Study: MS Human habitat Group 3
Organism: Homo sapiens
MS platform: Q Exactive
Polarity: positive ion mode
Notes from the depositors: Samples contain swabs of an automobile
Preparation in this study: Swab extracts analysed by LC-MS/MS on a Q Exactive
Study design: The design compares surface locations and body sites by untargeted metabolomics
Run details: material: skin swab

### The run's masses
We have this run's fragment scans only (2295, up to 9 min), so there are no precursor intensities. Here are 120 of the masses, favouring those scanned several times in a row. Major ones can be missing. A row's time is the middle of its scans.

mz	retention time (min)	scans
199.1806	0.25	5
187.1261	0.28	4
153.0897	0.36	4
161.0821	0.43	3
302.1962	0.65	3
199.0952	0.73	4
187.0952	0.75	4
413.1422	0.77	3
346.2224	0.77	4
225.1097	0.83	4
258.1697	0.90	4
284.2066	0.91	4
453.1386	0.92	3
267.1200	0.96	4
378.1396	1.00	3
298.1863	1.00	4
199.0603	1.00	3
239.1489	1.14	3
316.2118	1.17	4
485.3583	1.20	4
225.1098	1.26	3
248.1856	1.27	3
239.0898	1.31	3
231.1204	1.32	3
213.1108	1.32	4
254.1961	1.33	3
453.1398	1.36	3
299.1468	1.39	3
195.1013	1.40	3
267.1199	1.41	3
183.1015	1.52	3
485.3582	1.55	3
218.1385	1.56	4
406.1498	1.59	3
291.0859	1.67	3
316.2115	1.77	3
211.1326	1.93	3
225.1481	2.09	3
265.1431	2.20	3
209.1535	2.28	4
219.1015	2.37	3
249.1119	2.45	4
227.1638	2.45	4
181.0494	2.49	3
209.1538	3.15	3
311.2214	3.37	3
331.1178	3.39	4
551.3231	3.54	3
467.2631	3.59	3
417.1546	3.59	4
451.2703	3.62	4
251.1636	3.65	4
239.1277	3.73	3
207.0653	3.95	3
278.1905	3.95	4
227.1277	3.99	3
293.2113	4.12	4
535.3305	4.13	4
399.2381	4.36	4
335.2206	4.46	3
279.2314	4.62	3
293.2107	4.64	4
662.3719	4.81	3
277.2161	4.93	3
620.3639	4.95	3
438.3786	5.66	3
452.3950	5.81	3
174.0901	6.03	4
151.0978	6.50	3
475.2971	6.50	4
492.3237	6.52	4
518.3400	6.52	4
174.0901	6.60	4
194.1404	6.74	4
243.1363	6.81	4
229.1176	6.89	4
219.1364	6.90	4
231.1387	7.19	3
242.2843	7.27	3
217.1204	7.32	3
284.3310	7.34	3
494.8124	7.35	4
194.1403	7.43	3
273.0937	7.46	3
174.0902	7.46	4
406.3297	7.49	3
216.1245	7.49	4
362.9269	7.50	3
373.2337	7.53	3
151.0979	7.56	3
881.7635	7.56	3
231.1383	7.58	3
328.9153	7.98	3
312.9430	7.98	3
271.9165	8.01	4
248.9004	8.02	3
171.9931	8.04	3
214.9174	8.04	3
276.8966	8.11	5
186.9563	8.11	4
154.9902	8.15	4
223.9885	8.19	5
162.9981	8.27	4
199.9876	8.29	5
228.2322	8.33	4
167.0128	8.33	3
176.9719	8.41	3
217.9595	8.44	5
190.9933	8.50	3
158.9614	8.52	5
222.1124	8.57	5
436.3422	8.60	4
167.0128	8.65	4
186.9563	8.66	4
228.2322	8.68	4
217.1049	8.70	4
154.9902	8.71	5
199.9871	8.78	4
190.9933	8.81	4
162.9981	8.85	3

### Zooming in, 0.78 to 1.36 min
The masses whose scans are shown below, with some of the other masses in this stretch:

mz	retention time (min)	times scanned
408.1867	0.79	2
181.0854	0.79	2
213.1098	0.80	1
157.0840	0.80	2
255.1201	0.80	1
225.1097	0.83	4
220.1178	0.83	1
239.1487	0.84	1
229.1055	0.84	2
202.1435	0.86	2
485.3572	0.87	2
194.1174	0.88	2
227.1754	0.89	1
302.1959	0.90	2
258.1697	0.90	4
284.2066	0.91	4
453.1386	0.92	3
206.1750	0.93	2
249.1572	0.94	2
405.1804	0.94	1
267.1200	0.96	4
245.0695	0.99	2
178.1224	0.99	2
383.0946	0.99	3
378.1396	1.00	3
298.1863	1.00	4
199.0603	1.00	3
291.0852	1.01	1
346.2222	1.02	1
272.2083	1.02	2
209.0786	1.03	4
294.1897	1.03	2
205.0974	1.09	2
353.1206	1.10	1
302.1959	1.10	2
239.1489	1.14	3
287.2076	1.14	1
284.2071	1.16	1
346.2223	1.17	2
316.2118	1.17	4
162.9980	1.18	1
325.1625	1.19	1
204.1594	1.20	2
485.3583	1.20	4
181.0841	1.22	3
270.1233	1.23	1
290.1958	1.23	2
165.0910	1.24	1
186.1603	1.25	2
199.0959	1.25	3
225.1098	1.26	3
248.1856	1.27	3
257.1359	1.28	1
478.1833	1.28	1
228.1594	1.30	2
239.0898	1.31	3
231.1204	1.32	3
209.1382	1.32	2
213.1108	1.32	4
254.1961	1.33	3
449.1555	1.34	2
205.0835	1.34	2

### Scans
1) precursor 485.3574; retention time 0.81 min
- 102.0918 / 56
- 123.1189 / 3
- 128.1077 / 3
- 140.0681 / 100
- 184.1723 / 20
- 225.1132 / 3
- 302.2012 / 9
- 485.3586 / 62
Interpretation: Ion formula probably C26H49N2O6+. A better scan would help confirm this. Some main peaks are unassigned, so the spectrum may be mixed.

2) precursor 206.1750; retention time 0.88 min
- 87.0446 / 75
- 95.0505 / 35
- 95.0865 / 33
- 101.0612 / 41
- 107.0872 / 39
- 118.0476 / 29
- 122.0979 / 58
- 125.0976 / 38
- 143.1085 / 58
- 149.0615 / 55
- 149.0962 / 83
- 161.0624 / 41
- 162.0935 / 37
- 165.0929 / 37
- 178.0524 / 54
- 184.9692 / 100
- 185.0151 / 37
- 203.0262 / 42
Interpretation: Assigned ions: 95.0865 C7H11+, 87.0446 C4H7O2+. Ion C10H24NO3+, likely [M+NH4]+ of C10H20O3; structure open. Some main peaks are unassigned, so the spectrum may be mixed.

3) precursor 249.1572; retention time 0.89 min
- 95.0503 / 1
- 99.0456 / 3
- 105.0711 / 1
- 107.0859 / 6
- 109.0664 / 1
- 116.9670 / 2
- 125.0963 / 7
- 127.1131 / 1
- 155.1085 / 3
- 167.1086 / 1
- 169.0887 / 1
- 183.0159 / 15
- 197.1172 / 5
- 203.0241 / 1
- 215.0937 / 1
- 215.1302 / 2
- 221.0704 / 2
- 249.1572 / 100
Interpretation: Composition C12H22N2NaO2+; not identified further. A better scan would help confirm this.

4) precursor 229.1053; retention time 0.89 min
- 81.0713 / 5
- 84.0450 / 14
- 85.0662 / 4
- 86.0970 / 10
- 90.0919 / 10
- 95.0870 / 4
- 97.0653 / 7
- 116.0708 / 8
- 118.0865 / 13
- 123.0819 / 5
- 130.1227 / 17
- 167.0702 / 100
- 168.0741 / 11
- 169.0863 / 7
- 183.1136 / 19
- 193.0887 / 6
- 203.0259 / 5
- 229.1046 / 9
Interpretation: Small ions: 118.0865 C5H12NO2+, 90.0919 C4H12NO+, 86.0970 C5H12N+, 84.0450 C4H6NO+. No formula scored well. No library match.

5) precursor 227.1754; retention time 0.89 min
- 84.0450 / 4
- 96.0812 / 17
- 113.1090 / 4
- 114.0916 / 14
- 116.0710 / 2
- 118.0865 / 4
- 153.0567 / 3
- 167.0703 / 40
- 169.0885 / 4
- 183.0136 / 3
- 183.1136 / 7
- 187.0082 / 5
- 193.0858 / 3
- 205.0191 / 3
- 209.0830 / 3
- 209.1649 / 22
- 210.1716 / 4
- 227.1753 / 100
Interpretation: Losses from the precursor: H2O to 209.1649. Composition C12H23N2O2+; not identified further. A better scan would help confirm this.

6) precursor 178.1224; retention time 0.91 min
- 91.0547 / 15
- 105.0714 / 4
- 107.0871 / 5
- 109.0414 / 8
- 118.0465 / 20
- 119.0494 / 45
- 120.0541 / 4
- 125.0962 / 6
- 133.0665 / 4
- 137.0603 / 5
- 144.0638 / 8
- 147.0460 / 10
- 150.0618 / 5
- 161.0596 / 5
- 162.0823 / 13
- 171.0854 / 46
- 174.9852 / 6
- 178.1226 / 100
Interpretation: Losses from the precursor: C3H9N to 119.0494. Fragment formulas: 119.0494 C8H7O+, 91.0547 C7H7+. Ion formula probably C11H16NO+.

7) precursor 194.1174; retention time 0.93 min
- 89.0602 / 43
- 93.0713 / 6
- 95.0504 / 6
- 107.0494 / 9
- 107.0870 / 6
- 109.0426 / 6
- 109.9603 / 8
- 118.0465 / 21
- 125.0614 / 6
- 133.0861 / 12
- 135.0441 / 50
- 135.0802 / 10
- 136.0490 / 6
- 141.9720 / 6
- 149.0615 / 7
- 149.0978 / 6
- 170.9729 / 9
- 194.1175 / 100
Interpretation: Losses from the precursor: C3H9N to 135.0441. Peaks explained: 135.0441 C8H7O2+, 107.0494 C7H7O+. Composition C11H16NO2+; not identified further.

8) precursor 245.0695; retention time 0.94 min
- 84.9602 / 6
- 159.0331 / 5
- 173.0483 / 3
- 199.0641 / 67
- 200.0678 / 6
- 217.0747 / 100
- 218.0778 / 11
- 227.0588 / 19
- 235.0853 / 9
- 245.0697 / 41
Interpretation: Reads as metal adduct ion.

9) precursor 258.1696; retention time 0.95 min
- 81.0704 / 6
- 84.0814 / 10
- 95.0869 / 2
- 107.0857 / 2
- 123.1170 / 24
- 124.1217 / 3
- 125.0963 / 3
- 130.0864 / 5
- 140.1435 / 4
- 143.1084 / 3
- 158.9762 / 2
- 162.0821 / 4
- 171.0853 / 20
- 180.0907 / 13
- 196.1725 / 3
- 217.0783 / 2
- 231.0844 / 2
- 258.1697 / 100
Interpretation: Assigned product ions: 130.0864 C6H12NO2+, 123.1170 C9H15+, 84.0814 C5H10N+, 81.0704 C6H9+. Ion formula probably C13H24NO4+.

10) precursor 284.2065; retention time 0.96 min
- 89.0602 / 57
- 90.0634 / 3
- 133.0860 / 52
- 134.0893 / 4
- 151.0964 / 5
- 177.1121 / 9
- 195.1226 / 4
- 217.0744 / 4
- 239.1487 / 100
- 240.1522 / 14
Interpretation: Losses from the precursor: C2H7N to 239.1487. Fragments: 239.1487 C10H23O6+, 151.0964 C6H15O4+, 133.0860 C6H13O3+, 89.0602 C4H9O2+. [M+NH4]+ of C12H26O6; best candidate, uncertain: 3,6,9,12,15-Pentaoxaheptadecan-1-ol, CCOCCOCCOCCOCCOCCO. Likely class: Organooxygen compounds.
Possible structures for C12H26O6 [M+NH4]+ (probability):
  3,6,9,12,15-Pentaoxaheptadecan-1-ol, CCOCCOCCOCCOCCOCCO (55%)
  other (45%)

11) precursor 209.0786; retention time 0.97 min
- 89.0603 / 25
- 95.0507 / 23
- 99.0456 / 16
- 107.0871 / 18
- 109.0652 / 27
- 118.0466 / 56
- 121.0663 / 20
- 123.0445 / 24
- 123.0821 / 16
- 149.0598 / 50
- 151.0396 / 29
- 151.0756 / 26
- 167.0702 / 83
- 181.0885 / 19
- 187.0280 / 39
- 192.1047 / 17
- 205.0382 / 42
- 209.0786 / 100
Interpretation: Ion formula probably C9H14NaO4+. A better scan would help confirm this. Some main peaks are unassigned, so the spectrum may be mixed.

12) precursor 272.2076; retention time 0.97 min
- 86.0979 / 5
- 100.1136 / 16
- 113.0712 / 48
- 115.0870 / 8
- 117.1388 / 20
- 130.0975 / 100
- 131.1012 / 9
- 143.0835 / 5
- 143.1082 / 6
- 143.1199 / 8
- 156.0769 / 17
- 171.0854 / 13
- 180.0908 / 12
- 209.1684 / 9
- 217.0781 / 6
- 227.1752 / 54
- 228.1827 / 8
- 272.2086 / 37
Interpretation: Fragment formulas: 228.1827 C10H22N5O+, 156.0769 C6H10N3O2+, 130.0975 C5H12N3O+, 117.1388 C6H17N2+, 115.0870 C5H11N2O+, 113.0712 C5H9N2O+. Ion formula probably C12H26N5O2+.

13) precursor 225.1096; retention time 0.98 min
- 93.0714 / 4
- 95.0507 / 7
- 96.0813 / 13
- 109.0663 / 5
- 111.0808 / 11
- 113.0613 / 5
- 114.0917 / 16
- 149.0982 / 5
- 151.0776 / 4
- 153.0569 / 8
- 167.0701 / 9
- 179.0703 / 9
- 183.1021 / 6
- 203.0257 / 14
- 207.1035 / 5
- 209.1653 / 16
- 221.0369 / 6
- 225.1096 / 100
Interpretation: Fragments: 183.1021 C10H15O3+, 111.0808 C7H11O+. Ion formula probably C10H18NaO4+.

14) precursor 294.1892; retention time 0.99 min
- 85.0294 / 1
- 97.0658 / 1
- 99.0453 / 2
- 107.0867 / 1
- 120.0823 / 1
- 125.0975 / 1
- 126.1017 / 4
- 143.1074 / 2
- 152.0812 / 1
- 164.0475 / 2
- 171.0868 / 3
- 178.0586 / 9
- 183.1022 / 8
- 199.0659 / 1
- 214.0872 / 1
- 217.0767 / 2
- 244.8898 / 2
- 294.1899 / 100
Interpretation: No formula scored well. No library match.

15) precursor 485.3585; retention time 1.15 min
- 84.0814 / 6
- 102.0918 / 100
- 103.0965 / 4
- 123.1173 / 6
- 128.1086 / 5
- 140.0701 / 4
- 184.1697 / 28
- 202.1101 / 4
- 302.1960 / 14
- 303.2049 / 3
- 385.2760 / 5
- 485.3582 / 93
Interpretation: Peaks explained: 302.1960 C15H28NO5+, 184.1697 C11H22NO+, 123.1173 C9H15+, 102.0918 C5H12NO+. Likely CC1(C)CC(OC(=O)CCC(=O)OC2CC(C)(C)N(CCO)C(C)(C)C2)CC(C)(C)N1CCO (C26H48N2O6, [M+H]+). Likely class: Piperidines.
Possible structures for C26H48N2O6 [M+H]+ (probability):
  CC1(C)CC(OC(=O)CCC(=O)OC2CC(C)(C)N(CCO)C(C)(C)C2)CC(C)(C)N1CCO (71%)
  CCON1C(C)(C)CC(OC(=O)CCC(=O)OC2CC(C)(C)N(OCC)C(C)(C)C2)CC1(C)C (4%)
  other (25%)

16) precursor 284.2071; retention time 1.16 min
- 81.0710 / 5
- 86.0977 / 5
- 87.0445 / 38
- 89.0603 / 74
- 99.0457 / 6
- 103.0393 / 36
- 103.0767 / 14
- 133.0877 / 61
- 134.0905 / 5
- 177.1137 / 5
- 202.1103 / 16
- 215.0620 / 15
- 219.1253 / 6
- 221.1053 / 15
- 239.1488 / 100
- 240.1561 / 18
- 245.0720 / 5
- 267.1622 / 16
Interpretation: Losses from the precursor: C2H7N to 239.1488. Fragment formulas: 239.1488 C10H23O6+, 89.0603 C4H9O2+. Ion C12H30NO6+, likely [M+NH4]+ of C12H26O6; structure open.
Possible structures for C12H26O6 [M+NH4]+ (probability):
  3,6,9,12,15-Pentaoxaheptadecan-1-ol, CCOCCOCCOCCOCCOCCO (29%)
  other (71%)

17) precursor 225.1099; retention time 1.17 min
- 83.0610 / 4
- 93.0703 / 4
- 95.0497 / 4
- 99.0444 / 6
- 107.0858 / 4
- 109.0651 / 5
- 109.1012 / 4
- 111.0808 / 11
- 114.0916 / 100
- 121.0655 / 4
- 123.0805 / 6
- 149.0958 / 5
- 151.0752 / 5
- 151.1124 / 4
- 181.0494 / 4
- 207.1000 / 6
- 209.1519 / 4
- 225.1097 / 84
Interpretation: Assigned ions: 207.1000 C10H16NaO3+, 111.0808 C7H11O+, 109.0651 C7H9O+, 99.0444 C5H7O2+. Ion formula probably C10H18NaO4+. Some main peaks are unassigned, so the spectrum may be mixed.

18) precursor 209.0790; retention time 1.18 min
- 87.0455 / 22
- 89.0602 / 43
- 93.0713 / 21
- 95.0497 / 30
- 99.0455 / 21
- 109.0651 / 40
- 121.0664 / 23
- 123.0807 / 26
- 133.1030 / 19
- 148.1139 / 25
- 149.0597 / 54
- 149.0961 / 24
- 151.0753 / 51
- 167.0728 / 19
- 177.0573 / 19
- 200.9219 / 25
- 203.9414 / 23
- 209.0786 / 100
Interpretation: Ion formula probably C9H14NaO4+. This spectrum alone may not be enough to confirm it.

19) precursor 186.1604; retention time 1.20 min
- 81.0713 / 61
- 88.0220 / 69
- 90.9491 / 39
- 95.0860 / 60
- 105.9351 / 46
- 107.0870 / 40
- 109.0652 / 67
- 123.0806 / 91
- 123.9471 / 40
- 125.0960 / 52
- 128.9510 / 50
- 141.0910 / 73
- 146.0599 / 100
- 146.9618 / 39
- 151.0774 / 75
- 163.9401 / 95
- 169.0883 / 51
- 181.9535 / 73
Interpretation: Small ions: 95.0860 C7H11+. No formula scored well. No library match.

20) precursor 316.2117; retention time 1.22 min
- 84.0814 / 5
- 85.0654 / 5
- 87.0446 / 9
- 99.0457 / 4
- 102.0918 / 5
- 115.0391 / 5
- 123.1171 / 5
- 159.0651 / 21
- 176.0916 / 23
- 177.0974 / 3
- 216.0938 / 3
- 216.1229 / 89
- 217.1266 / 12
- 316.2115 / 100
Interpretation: Assigned ions: 216.1229 C10H18NO4+, 176.0916 C7H14NO4+, 159.0651 C7H11O4+, 87.0446 C4H7O2+. [M+H]+ of C16H29NO5; best candidate, uncertain: COC(=O)CCC(=O)OCCN1C(C)(C)CC(O)CC1(C)C.
Possible structures for C16H29NO5 [M+H]+ (probability):
  COC(=O)CCC(=O)OCCN1C(C)(C)CC(O)CC1(C)C (64%)
  C=C(CC(=O)OC)OOCCN1C(C)(C)CC(O)CC1(C)C (6%)
  COC(=O)CCC(=O)OCCN1C(C)(C)CCC(O)C1(C)C (3%)
  other (27%)

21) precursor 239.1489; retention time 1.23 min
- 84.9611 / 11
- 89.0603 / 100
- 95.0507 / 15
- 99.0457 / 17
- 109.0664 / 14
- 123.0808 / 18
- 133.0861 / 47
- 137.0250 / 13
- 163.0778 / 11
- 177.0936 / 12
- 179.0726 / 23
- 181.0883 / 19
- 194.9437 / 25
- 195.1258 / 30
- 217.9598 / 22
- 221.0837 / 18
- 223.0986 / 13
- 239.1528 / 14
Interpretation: Fragments: 133.0861 C6H13O3+, 89.0603 C4H9O2+. [M+H]+ of C10H22O6; a weak lead is pentaethylene glycol, OCCOCCOCCOCCOCCO or something close to it.

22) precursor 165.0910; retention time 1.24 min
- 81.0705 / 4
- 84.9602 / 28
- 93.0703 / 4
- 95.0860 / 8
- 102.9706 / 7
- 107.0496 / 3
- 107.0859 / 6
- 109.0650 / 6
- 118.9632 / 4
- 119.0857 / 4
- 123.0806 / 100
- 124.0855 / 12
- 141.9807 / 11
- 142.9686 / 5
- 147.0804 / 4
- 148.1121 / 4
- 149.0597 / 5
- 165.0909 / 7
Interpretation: Peaks explained: 149.0597 C9H9O2+, 147.0804 C10H11O+, 109.0650 C7H9O+, 107.0859 C8H11+, 95.0860 C7H11+, 93.0703 C7H9+. Ion C10H13O2+, likely [M+H]+ of C10H12O2; structure open.

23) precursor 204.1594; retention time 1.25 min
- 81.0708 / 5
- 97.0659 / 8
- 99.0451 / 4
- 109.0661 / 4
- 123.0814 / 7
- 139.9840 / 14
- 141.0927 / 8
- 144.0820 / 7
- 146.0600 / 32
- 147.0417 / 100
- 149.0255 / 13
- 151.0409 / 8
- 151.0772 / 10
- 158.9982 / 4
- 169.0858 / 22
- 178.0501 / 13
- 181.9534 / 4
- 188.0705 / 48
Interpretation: Ion formula probably C10H22NO3+. This spectrum alone may not be enough to confirm it. Some main peaks are unassigned, so the spectrum may be mixed.

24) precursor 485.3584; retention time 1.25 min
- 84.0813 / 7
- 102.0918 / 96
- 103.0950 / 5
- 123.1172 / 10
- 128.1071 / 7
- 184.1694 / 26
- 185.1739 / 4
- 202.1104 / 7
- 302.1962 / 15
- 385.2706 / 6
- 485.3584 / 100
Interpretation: Peaks explained: 302.1962 C15H28NO5+, 184.1694 C11H22NO+, 123.1172 C9H15+, 102.0918 C5H12NO+. Likely CC1(C)CC(OC(=O)CCC(=O)OC2CC(C)(C)N(CCO)C(C)(C)C2)CC(C)(C)N1CCO (C26H48N2O6, [M+H]+). Likely class: Piperidines.
Possible structures for C26H48N2O6 [M+H]+ (probability):
  CC1(C)CC(OC(=O)CCC(=O)OC2CC(C)(C)N(CCO)C(C)(C)C2)CC(C)(C)N1CCO (71%)
  CCON1C(C)(C)CC(OC(=O)CCC(=O)OC2CC(C)(C)N(OCC)C(C)(C)C2)CC1(C)C (4%)
  other (25%)

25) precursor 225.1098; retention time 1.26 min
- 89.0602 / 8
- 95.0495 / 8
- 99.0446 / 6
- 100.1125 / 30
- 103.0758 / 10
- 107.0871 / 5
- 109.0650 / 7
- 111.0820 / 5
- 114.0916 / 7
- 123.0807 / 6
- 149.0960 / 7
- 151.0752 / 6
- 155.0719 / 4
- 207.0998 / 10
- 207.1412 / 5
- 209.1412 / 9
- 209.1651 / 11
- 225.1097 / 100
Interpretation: Losses from the precursor: H2O to 207.0998. Assigned product ions: 207.0998 C10H16NaO3+, 149.0960 C10H13O+, 109.0650 C7H9O+, 103.0758 C5H11O2+, 95.0495 C6H7O+, 89.0602 C4H9O2+. Ion C10H18NaO4+, likely [M+Na]+ of C10H18O4; structure open.

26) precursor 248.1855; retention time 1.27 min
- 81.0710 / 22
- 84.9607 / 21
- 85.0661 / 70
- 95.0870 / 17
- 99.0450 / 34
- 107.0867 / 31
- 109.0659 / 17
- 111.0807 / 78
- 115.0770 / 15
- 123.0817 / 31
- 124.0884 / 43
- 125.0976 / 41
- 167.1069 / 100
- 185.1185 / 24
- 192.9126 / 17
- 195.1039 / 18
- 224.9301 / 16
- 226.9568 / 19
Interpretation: Ion formula probably C12H26NO4+. A better scan would help confirm this.

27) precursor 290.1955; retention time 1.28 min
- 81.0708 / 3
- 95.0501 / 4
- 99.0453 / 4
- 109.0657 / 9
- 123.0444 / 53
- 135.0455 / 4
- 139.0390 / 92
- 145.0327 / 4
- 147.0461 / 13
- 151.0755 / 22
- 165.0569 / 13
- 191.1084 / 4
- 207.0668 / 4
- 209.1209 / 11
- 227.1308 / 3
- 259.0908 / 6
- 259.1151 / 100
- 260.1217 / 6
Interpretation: No formula scored well. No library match.

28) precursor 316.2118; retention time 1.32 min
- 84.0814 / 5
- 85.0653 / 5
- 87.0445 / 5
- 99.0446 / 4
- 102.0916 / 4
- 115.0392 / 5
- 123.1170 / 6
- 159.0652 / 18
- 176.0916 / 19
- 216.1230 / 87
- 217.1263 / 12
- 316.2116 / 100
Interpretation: Assigned ions: 216.1230 C10H18NO4+, 176.0916 C7H14NO4+, 159.0652 C7H11O4+. [M+H]+ of C16H29NO5; best candidate, uncertain: COC(=O)CCC(=O)OCCN1C(C)(C)CC(O)CC1(C)C.
Possible structures for C16H29NO5 [M+H]+ (probability):
  COC(=O)CCC(=O)OCCN1C(C)(C)CC(O)CC1(C)C (64%)
  C=C(CC(=O)OC)OOCCN1C(C)(C)CC(O)CC1(C)C (6%)
  COC(=O)CCC(=O)OCCN1C(C)(C)CCC(O)C1(C)C (3%)
  other (27%)

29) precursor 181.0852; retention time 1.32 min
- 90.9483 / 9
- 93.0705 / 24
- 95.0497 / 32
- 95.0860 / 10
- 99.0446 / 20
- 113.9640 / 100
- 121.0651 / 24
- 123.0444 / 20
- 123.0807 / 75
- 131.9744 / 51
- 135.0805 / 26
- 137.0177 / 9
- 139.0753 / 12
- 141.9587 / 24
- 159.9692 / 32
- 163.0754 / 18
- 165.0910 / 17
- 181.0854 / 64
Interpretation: Losses from the precursor: H2O to 163.0754, C2H2O to 139.0753, C2H4O2 to 121.0651. Assigned product ions: 121.0651 C8H9O+, 99.0446 C5H7O2+, 95.0497 C6H7O+, 93.0705 C7H9+. Ion formula probably C10H13O3+.

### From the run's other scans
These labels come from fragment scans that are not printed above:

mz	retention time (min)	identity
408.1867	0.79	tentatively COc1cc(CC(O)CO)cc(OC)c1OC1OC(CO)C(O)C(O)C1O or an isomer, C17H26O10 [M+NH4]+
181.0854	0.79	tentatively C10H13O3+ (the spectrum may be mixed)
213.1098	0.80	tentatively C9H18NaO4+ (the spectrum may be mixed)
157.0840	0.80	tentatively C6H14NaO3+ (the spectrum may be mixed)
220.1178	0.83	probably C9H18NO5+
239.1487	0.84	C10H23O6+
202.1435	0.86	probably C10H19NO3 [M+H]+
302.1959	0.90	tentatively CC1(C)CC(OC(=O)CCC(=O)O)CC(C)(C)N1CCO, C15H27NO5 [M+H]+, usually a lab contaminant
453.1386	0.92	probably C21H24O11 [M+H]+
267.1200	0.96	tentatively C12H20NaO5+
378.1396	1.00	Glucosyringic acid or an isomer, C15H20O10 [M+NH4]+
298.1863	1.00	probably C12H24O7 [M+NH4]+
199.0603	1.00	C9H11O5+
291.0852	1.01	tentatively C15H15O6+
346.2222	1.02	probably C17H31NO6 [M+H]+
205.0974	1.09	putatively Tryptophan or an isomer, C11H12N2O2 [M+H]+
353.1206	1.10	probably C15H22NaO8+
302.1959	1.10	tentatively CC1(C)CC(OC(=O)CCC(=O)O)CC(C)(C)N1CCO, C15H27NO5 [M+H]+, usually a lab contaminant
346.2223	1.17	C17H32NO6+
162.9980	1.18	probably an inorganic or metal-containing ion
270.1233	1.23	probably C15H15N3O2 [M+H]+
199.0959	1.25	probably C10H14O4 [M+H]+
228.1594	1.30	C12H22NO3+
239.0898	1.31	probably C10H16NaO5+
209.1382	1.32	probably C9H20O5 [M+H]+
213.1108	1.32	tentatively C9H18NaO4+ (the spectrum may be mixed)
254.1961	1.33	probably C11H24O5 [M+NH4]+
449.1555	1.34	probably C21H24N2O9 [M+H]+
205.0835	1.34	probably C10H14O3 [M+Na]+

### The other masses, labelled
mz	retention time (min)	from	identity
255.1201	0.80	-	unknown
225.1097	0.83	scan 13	tentatively C10H18NaO4+
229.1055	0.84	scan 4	unknown
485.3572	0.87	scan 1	tentatively C26H49N2O6+ (the spectrum may be mixed)
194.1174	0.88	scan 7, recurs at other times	probably C11H16NO2+ (perhaps background, or a peak's tail)
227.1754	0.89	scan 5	probably C12H23N2O2+
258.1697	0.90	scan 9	tentatively C13H24NO4+
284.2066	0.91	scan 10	tentatively 3,6,9,12,15-Pentaoxaheptadecan-1-ol, C12H26O6 [M+NH4]+, usually a lab contaminant
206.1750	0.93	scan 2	probably C10H20O3 [M+NH4]+ (the spectrum may be mixed)
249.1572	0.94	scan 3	probably C12H22N2NaO2+
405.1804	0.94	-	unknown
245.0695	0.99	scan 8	probably a metal adduct ion
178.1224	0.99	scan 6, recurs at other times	tentatively C11H16NO+ (perhaps background, or a peak's tail)
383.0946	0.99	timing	probably [M+Na]+ of the molecule that gives 378.1396 (Glucosyringic acid or an isomer)
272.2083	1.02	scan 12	tentatively C12H26N5O2+
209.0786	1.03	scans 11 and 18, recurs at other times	tentatively C9H14NaO4+ (the spectrum may be mixed) (perhaps background, or a peak's tail)
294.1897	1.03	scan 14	unknown
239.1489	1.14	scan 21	tentatively pentaethylene glycol or an isomer, C10H22O6 [M+H]+, usually a lab contaminant
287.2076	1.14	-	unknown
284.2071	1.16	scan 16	probably C12H26O6 [M+NH4]+
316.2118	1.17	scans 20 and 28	tentatively COC(=O)CCC(=O)OCCN1C(C)(C)CC(O)CC1(C)C, C16H29NO5 [M+H]+, usually a lab contaminant
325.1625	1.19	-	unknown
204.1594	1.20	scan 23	tentatively C10H22NO3+ (the spectrum may be mixed)
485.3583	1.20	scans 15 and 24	likely CC1(C)CC(OC(=O)CCC(=O)OC2CC(C)(C)N(CCO)C(C)(C)C2)CC(C)(C)N1CCO, C26H48N2O6 [M+H]+, usually a lab contaminant
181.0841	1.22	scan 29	tentatively C10H13O3+
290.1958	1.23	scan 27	unknown
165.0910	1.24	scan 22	probably C10H12O2 [M+H]+
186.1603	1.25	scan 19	unknown
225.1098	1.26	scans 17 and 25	probably C10H18O4 [M+Na]+
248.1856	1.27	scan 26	tentatively C12H26NO4+
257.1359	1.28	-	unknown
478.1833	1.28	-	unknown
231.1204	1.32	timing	probably [M+Na]+ of the molecule that gives 209.1382 (C9H20O5)

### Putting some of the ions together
- At 1.00 min, 2 masses probably come from one molecule, Glucosyringic acid or an isomer (C15H20O10): 378.1396 [M+NH4]+ and 383.0946 [M+Na]+.
- At 1.32 min, 2 masses probably come from one molecule, C9H20O5: 209.1382 [M+H]+ and 231.1204 [M+Na]+.